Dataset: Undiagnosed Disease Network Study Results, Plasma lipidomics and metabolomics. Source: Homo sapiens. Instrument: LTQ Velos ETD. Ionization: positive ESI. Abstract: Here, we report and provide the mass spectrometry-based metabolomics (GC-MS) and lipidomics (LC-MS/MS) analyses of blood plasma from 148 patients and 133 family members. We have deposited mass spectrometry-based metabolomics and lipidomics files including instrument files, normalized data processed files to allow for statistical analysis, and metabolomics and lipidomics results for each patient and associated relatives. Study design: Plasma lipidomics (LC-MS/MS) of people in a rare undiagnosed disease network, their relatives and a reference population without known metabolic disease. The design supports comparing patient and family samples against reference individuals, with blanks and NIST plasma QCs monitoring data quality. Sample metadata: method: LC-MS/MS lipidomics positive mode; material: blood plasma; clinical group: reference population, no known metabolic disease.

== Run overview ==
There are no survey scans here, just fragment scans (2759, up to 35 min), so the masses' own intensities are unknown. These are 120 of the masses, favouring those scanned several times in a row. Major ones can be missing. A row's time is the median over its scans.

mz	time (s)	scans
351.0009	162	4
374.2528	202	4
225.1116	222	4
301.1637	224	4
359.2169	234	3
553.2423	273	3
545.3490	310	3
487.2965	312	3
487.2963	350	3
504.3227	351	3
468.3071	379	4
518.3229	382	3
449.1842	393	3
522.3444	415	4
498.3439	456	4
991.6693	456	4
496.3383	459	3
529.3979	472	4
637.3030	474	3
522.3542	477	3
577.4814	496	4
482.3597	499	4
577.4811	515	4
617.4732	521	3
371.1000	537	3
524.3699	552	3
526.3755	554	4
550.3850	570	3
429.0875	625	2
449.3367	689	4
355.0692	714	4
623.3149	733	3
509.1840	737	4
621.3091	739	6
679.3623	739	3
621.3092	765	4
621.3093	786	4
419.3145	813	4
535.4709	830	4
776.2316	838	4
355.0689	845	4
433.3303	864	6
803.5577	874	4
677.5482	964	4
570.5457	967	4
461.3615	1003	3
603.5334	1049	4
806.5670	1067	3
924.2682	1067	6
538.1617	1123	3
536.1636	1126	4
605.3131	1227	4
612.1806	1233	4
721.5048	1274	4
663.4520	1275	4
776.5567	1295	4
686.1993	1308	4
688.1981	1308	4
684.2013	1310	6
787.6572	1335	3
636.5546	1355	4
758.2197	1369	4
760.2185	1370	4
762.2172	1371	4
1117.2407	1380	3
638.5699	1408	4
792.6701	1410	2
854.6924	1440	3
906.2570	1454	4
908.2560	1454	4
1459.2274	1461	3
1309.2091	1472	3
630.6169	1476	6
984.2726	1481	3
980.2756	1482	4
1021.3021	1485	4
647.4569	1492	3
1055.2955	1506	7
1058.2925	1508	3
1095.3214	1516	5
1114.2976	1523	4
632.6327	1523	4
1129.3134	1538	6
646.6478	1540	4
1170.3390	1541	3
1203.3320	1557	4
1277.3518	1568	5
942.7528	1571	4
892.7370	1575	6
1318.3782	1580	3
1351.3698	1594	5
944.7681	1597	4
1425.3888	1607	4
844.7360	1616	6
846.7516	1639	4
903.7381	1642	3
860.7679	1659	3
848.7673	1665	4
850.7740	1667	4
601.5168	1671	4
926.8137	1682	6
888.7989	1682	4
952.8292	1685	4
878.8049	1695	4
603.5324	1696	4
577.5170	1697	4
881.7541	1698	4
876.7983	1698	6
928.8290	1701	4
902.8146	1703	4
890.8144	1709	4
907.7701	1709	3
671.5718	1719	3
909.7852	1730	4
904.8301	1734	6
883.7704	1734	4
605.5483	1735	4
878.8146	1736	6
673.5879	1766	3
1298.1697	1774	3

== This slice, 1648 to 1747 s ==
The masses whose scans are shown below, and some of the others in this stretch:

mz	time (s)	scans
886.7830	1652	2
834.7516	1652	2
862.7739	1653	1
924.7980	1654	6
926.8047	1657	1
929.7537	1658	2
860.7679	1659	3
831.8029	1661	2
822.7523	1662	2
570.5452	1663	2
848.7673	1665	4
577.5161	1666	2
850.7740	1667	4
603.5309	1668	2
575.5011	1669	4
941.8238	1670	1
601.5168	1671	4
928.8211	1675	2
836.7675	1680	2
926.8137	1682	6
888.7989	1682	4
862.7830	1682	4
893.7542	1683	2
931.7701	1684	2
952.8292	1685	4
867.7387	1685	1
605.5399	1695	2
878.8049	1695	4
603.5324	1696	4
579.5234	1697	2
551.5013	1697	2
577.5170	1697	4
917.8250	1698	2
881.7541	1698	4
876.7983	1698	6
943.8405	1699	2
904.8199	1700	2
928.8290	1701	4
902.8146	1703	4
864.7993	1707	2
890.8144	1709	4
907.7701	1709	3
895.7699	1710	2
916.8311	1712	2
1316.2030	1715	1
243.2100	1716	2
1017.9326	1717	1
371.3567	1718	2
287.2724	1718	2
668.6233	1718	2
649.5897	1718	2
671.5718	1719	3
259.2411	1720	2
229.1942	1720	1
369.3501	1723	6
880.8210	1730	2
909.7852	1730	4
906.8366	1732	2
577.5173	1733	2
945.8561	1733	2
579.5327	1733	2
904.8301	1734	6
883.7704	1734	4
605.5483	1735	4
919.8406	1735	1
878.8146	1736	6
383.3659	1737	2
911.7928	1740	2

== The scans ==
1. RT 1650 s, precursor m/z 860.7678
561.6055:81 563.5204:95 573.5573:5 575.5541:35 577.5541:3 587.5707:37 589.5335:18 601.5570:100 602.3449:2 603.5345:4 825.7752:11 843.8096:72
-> Ion formula probably C54H102NO6+.

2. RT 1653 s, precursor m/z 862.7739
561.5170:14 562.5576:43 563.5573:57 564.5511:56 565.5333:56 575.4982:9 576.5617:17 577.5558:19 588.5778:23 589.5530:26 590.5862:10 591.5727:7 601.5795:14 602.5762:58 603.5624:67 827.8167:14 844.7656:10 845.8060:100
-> The ion is C54H102NO6+. What was isolated is the M+2 isotope of that ion.

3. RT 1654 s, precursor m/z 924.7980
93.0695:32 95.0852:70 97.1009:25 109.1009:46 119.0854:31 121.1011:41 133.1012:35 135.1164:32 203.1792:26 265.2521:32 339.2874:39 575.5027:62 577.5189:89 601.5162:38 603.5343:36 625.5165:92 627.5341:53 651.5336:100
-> Lipid: TG 56:6 (C59H102O6, [M+NH4]+). Only the total of carbons and double bonds is known.
Peak formulas, by exact mass:
- 651.5336 C43H71O4+
- 627.5341 C41H71O4+
- 625.5165 C41H69O4+
- 603.5343 C39H71O4+
- 601.5162 C39H69O4+
- 577.5189 C37H69O4+
- 575.5027 C37H67O4+
- 265.2521 C18H33O+
- 203.1792 C15H23+
- 135.1164 C10H15+
- 133.1012 C10H13+
- 121.1011 C9H13+
- 119.0854 C9H11+
- 109.1009 C8H13+
- 97.1009 C7H13+
- 95.0852 C7H11+
- 93.0695 C7H9+

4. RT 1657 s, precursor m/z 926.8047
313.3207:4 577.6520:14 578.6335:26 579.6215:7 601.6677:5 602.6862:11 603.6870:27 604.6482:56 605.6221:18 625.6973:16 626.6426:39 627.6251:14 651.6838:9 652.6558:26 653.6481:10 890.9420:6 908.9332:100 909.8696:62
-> Ion formula probably C59H106NO6+. What was isolated is the M+2 isotope of that ion.

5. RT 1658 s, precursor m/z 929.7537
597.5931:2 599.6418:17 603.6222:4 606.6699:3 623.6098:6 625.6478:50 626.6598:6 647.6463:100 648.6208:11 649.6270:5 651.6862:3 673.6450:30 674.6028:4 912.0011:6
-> Appears at about the same time as scan 3, and together they fit one molecule, C59H102O6, as [M+NH4]+ there and [M+Na]+ here. So this ion is probably C59H102NaO6+.
Peak formulas, by exact mass:
- 673.6450 C43H86NaO3+
- 648.6208 C46H80O+•
- 625.6478 C41H85O3+

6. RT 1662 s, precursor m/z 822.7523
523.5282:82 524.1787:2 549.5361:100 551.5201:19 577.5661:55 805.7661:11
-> Ion formula probably C51H100NO6+. A better scan would help confirm this.

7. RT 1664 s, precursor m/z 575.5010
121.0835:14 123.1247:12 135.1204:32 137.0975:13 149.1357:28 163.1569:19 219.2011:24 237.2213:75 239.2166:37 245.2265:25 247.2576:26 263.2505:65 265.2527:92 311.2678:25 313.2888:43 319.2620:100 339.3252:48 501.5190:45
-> Ion formula probably C37H67O4+. (p = 0.77).
Peak formulas, by exact mass:
- 339.3252 C22H43O2+
- 319.2620 C21H35O2+
- 313.2888 C23H37+
- 265.2527 C18H33O+
- 245.2265 C18H29+
- 237.2213 C16H29O+

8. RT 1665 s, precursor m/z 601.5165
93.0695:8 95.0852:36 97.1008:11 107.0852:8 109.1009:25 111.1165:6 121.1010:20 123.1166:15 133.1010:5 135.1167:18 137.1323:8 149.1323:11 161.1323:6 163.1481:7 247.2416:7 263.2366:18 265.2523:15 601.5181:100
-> Ion formula probably C39H69O4+. (p = 0.85).
Peak formulas, by exact mass:
- 601.5181 C39H69O4+ precursor
- 265.2523 C18H33O+
- 263.2366 C18H31O+
- 247.2416 C18H31+
- 163.1481 C12H19+
- 161.1323 C12H17+
- 149.1323 C11H17+
- 137.1323 C10H17+
- 135.1167 C10H15+
- 133.1010 C10H13+
- 123.1166 C9H15+
- 121.1010 C9H13+
- 111.1165 C8H15+
- 109.1009 C8H13+
- 107.0852 C8H11+
- 97.1008 C7H13+
- 95.0852 C7H11+
- 93.0695 C7H9+

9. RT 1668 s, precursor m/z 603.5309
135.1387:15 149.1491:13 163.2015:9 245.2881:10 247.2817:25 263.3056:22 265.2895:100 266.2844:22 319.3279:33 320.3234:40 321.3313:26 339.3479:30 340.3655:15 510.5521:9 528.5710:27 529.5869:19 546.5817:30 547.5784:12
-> Ion formula probably C39H71O4+. A better scan would help confirm this.

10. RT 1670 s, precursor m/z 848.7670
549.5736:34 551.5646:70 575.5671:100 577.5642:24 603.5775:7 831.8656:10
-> The ion is C53H102NO6+. A better scan would help confirm this.

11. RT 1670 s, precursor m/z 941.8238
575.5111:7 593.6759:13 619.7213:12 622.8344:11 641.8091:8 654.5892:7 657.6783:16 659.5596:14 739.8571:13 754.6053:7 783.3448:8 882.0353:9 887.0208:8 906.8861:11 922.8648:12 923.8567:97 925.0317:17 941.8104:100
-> Ion formula probably C59H109N2O6+. This ion alone may not settle the call.

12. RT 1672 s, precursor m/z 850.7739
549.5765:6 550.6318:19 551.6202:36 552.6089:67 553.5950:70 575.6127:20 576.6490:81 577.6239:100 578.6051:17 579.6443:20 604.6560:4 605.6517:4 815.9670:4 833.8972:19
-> The ion is C53H102NO6+. What was isolated is the M+2 isotope of that ion.

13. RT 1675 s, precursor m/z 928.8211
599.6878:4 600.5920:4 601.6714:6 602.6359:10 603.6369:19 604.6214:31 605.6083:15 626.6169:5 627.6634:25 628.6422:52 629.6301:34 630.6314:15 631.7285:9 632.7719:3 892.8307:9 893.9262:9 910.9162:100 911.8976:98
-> The ion is C59H108NO6+. What was isolated is the M+2 isotope of that ion.

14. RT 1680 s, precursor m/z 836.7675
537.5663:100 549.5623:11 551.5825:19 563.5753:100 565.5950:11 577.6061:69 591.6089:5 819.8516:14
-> Ion formula probably C52H102NO6+. A better scan would help confirm this.

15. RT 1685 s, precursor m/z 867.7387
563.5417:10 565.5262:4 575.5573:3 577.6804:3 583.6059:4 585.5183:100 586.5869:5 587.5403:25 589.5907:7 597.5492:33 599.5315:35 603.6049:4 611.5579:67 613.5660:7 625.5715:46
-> C54H100NaO6+; most likely C54H100O6 as [M+Na]+. No structure assigned. A better scan would help confirm this. (p = 0.91).
Peak formulas, by exact mass:
- 611.5579 C38H75O5+
- 587.5403 C39H71O3+
- 585.5183 C37H70NaO3+

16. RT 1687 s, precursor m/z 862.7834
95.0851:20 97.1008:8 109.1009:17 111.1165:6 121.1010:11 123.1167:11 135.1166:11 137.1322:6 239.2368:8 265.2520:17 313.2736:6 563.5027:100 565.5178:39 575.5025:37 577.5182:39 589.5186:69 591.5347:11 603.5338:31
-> Appears at about the same time as scan 15, and the two masses fit one molecule, C54H100O6, as [M+Na]+ there and [M+NH4]+ here. Level 3: TG 51:2 | C54H100O6 | [M+NH4]+. Sum composition; the individual chains are not resolved.
Peak formulas, by exact mass:
- 603.5338 C39H71O4+
- 591.5347 C38H71O4+
- 589.5186 C38H69O4+
- 577.5182 C37H69O4+
- 575.5025 C37H67O4+
- 565.5178 C36H69O4+
- 563.5027 C36H67O4+
- 313.2736 C19H37O3+
- 265.2520 C18H33O+
- 239.2368 C16H31O+
- 137.1322 C10H17+
- 135.1166 C10H15+
- 123.1167 C9H15+
- 121.1010 C9H13+
- 111.1165 C8H15+
- 109.1009 C8H13+
- 97.1008 C7H13+
- 95.0851 C7H11+

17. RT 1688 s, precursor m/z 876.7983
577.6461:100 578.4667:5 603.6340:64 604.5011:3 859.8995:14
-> Ion formula probably C55H106NO6+. A better scan would help confirm this.

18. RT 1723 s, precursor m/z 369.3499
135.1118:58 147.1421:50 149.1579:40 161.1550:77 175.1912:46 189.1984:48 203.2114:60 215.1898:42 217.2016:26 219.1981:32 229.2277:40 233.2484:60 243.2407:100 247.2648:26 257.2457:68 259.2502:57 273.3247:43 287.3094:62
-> Ion formula probably C27H45+. A better scan would help confirm this. Much of the strong signal is not assigned to this ion.

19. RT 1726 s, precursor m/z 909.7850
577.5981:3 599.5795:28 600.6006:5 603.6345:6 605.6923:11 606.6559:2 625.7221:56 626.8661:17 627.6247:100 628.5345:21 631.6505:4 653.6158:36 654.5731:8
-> The ion is C57H106NaO6+. A better scan would help confirm this.

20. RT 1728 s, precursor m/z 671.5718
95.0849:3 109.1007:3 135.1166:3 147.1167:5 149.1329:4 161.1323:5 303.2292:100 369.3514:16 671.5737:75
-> Tentatively the lipid CE 18:2 (C45H76O2, [M+Na]+). (p = 0.57).
Peak formulas, by exact mass:
- 671.5737 C45H76NaO2+ precursor
- 369.3514 C27H45+
- 303.2292 C18H32NaO2+
- 161.1323 C12H17+
- 147.1167 C11H15+

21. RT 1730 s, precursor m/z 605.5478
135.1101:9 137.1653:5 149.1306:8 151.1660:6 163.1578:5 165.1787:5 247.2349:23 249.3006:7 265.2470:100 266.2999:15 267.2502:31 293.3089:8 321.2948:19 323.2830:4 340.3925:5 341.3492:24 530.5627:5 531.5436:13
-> Ion formula probably C39H73O4+. A better scan would help confirm this.

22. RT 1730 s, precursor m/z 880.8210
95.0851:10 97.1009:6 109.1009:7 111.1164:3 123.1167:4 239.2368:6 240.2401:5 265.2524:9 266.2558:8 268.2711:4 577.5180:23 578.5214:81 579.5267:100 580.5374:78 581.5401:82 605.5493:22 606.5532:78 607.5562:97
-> The ion is C55H108NO6+. What was isolated is the M+2 isotope of that ion.

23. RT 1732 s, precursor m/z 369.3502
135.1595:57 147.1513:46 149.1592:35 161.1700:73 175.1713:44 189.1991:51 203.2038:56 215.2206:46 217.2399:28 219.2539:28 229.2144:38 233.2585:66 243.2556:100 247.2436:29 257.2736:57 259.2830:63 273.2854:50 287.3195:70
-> The ion is C27H45+. A better scan would help confirm this. Much of the strong signal is not assigned to this ion.

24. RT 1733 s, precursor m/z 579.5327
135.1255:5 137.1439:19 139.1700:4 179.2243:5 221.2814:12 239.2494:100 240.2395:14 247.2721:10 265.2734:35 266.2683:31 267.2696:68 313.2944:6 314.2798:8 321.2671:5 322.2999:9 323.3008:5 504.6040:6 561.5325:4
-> The ion is C37H71O4+. A better scan would help confirm this.

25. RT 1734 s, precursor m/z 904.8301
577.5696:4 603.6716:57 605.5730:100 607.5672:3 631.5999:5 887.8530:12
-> The ion is C57H110NO6+. (p = 0.98). Likely class: Glycerolipids. A better scan would help confirm this.
Peak formulas, by exact mass:
- 631.5999 C42H79O3+

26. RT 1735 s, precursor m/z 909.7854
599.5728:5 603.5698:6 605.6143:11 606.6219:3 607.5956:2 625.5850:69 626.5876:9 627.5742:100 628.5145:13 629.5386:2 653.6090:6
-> The ion is C57H106NaO6+. A better scan would help confirm this.

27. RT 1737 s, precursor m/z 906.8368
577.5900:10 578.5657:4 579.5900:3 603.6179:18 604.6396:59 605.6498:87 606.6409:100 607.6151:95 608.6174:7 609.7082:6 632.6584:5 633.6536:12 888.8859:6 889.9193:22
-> Ion formula probably C57H110NO6+. What was isolated is the M+2 isotope of that ion.

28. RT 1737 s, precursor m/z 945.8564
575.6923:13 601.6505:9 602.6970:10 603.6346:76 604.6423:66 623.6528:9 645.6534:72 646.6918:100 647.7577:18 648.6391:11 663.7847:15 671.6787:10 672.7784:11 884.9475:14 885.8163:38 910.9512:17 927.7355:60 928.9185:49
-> Ion formula probably C59H113N2O6+. This ion alone may not settle the call.

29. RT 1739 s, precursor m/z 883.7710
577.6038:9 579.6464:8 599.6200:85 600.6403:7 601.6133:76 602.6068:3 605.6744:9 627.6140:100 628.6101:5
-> The ion is C55H104NaO6+. A better scan would help confirm this.

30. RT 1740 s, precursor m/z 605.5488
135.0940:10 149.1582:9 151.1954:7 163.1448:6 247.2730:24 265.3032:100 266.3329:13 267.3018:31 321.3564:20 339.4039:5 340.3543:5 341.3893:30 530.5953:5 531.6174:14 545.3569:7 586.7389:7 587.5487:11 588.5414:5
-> The ion is C39H73O4+. A better scan would help confirm this.

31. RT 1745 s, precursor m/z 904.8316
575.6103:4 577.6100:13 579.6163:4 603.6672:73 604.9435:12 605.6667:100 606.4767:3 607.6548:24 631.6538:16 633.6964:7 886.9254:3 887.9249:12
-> The ion is C57H110NO6+. A better scan would help confirm this.

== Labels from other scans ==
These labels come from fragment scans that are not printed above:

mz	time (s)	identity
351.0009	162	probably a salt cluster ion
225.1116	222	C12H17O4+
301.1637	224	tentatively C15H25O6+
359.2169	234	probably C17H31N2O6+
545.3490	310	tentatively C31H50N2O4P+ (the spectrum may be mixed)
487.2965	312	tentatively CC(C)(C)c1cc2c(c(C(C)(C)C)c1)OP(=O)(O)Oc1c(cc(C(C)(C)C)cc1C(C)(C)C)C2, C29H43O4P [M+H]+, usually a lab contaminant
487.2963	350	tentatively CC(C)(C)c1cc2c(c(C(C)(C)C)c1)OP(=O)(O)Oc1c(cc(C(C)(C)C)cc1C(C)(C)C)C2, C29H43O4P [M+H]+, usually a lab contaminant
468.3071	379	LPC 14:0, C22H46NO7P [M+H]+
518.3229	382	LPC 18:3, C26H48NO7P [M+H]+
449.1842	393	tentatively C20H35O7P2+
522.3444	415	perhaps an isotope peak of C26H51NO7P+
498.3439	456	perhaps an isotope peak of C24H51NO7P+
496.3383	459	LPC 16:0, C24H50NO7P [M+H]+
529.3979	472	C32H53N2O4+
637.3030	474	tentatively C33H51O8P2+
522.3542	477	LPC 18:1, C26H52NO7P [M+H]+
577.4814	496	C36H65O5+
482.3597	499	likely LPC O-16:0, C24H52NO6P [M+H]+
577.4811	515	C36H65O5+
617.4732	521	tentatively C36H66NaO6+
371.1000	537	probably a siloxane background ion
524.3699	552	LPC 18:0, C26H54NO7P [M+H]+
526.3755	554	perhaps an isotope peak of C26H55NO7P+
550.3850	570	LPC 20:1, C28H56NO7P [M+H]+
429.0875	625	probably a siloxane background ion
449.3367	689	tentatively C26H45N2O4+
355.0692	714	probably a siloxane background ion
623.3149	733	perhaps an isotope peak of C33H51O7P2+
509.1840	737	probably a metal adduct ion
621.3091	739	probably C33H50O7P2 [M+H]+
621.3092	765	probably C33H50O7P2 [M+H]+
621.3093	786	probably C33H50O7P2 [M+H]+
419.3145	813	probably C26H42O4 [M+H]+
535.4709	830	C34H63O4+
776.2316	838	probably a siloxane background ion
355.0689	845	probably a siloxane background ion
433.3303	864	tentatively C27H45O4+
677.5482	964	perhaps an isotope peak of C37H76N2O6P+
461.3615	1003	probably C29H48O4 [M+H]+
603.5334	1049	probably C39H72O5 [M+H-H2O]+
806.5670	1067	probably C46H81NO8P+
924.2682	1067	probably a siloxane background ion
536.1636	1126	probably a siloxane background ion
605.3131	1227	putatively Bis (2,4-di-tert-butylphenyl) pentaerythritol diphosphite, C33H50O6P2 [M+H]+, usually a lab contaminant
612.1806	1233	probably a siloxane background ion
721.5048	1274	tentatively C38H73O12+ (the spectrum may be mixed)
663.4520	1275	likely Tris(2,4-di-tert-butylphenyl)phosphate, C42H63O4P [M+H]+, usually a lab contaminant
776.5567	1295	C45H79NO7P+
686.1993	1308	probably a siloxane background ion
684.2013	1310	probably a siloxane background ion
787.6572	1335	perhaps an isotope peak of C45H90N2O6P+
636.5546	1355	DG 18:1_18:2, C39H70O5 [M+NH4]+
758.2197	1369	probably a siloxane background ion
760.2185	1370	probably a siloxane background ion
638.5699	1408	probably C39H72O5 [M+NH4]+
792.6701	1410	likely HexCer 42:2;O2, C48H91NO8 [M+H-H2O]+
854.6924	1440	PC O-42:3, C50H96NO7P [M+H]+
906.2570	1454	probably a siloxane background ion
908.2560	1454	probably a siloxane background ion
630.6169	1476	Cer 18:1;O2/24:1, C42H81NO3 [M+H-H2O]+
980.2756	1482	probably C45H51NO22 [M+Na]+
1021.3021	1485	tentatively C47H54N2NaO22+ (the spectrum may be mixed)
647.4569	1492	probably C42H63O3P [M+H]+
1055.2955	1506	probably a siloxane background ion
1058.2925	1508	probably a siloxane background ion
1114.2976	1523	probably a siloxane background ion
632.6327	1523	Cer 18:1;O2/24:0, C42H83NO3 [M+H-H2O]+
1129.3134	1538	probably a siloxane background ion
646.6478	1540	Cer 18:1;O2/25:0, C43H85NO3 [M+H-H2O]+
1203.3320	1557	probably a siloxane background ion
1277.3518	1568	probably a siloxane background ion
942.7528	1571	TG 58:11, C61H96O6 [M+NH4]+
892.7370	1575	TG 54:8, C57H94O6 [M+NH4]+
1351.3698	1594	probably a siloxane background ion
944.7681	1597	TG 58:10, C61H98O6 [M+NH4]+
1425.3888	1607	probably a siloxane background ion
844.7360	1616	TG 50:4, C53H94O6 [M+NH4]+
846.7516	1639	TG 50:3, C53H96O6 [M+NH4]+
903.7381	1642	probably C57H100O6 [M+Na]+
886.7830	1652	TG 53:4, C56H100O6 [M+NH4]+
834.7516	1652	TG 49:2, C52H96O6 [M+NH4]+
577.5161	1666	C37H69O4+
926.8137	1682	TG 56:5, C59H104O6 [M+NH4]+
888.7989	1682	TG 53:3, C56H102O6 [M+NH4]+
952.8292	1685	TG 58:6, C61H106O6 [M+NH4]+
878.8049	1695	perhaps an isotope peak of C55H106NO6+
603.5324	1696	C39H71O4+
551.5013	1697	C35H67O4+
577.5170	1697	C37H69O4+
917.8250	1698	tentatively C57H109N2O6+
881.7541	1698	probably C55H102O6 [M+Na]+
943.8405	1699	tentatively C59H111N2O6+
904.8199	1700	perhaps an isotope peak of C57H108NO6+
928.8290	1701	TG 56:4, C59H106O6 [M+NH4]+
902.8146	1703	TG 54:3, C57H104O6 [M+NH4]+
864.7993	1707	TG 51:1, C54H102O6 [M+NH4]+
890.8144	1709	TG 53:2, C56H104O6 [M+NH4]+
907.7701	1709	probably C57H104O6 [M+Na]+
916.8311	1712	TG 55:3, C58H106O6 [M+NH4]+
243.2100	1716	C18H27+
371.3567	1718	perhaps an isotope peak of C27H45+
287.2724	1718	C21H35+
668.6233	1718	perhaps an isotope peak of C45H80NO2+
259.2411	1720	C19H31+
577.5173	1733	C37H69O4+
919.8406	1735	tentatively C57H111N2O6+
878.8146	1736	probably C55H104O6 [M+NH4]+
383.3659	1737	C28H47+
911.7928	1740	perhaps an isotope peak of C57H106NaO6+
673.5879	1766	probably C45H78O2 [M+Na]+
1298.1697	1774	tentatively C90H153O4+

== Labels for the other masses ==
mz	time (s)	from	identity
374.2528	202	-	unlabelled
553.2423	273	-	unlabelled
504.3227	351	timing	probably [M+NH4]+ of the molecule that gives 487.2963 (C29H43O4P), usually a lab contaminant
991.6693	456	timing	probably [2M+H]+ of the molecule that gives 496.3383 (LPC 16:0)
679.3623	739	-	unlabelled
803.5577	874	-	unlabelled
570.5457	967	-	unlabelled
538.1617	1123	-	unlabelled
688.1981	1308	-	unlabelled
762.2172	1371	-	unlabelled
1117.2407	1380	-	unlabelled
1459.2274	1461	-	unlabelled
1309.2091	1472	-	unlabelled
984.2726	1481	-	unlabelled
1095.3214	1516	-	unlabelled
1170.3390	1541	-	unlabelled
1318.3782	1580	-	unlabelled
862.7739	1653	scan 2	perhaps an isotope peak of C54H102NO6+
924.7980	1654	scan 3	TG 56:6, C59H102O6 [M+NH4]+
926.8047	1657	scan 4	perhaps an isotope peak of C59H106NO6+
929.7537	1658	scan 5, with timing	probably [M+Na]+ of the molecule that gives 924.7980 (TG 56:6)
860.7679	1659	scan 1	tentatively C54H102NO6+
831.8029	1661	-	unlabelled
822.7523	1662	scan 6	tentatively C51H100NO6+
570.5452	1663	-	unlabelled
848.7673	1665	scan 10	probably C53H102NO6+
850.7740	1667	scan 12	perhaps an isotope peak of C53H102NO6+
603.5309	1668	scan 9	tentatively C39H71O4+
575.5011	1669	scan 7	tentatively C37H67O4+
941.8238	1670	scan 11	tentatively C59H109N2O6+
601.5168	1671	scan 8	tentatively C39H69O4+
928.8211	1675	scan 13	perhaps an isotope peak of C59H108NO6+
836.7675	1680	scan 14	tentatively C52H102NO6+
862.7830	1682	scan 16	TG 51:2, C54H100O6 [M+NH4]+
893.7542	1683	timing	probably [M+Na]+ of the molecule that gives 888.7989 (TG 53:3)
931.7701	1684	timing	probably [M+Na]+ of the molecule that gives 926.8137 (TG 56:5)
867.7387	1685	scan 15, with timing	probably [M+Na]+ of the molecule that gives 862.7830 (TG 51:2)
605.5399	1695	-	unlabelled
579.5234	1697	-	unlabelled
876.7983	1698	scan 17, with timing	probably [M+NH4]+ of the molecule that gives 881.7541 (C55H102O6)
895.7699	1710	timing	probably [M+Na]+ of the molecule that gives 890.8144 (TG 53:2)
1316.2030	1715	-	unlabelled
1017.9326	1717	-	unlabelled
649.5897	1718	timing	probably [M+H]+ of the molecule that gives 671.5718 (tentatively CE 18:2)
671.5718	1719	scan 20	tentatively CE 18:2, C45H76O2 [M+Na]+
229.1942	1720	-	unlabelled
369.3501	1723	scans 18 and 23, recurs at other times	tentatively C27H45+ (the spectrum may be mixed) (perhaps background, or a peak's tail)
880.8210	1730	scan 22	perhaps an isotope peak of C55H108NO6+
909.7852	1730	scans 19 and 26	probably C57H106NaO6+
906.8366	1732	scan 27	perhaps an isotope peak of C57H110NO6+
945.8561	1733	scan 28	tentatively C59H113N2O6+
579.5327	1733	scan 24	probably C37H71O4+
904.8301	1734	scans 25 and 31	probably C57H110NO6+
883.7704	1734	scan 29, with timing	probably [M+Na]+ of the molecule that gives 878.8146 (C55H104O6)
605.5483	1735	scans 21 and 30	tentatively C39H73O4+

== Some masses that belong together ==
- At 350 s, 2 masses probably come from one molecule, tentatively CC(C)(C)c1cc2c(c(C(C)(C)C)c1)OP(=O)(O)Oc1c(cc(C(C)(C)C)cc1C(C)(C)C)C2 (C29H43O4P), usually a lab contaminant: 487.2963 [M+H]+ and 504.3227 [M+NH4]+.
- At 459 s, 2 masses probably come from one molecule, LPC 16:0 (C24H50NO7P): 496.3383 [M+H]+ and 991.6693 [2M+H]+.
- At 1654 s, 2 masses probably come from one molecule, TG 56:6 (C59H102O6): 924.7980 [M+NH4]+ and 929.7537 [M+Na]+.
- At 1682 s, 2 masses probably come from one molecule, TG 56:5 (C59H104O6): 926.8137 [M+NH4]+ and 931.7701 [M+Na]+.
- At 1682 s, 2 masses probably come from one molecule, TG 53:3 (C56H102O6): 888.7989 [M+NH4]+ and 893.7542 [M+Na]+.
- At 1682 s, 2 masses probably come from one molecule, TG 51:2 (C54H100O6): 862.7830 [M+NH4]+ and 867.7387 [M+Na]+.
- At 1698 s, 2 masses probably come from one molecule, C55H102O6: 881.7541 [M+Na]+ and 876.7983 [M+NH4]+.
- At 1709 s, 2 masses probably come from one molecule, TG 53:2 (C56H104O6): 890.8144 [M+NH4]+ and 895.7699 [M+Na]+.
- At 1719 s, 2 masses probably come from one molecule, tentatively CE 18:2 (C45H76O2): 671.5718 [M+Na]+ and 649.5897 [M+H]+.
- At 1736 s, 2 masses probably come from one molecule, C55H104O6: 878.8146 [M+NH4]+ and 883.7704 [M+Na]+.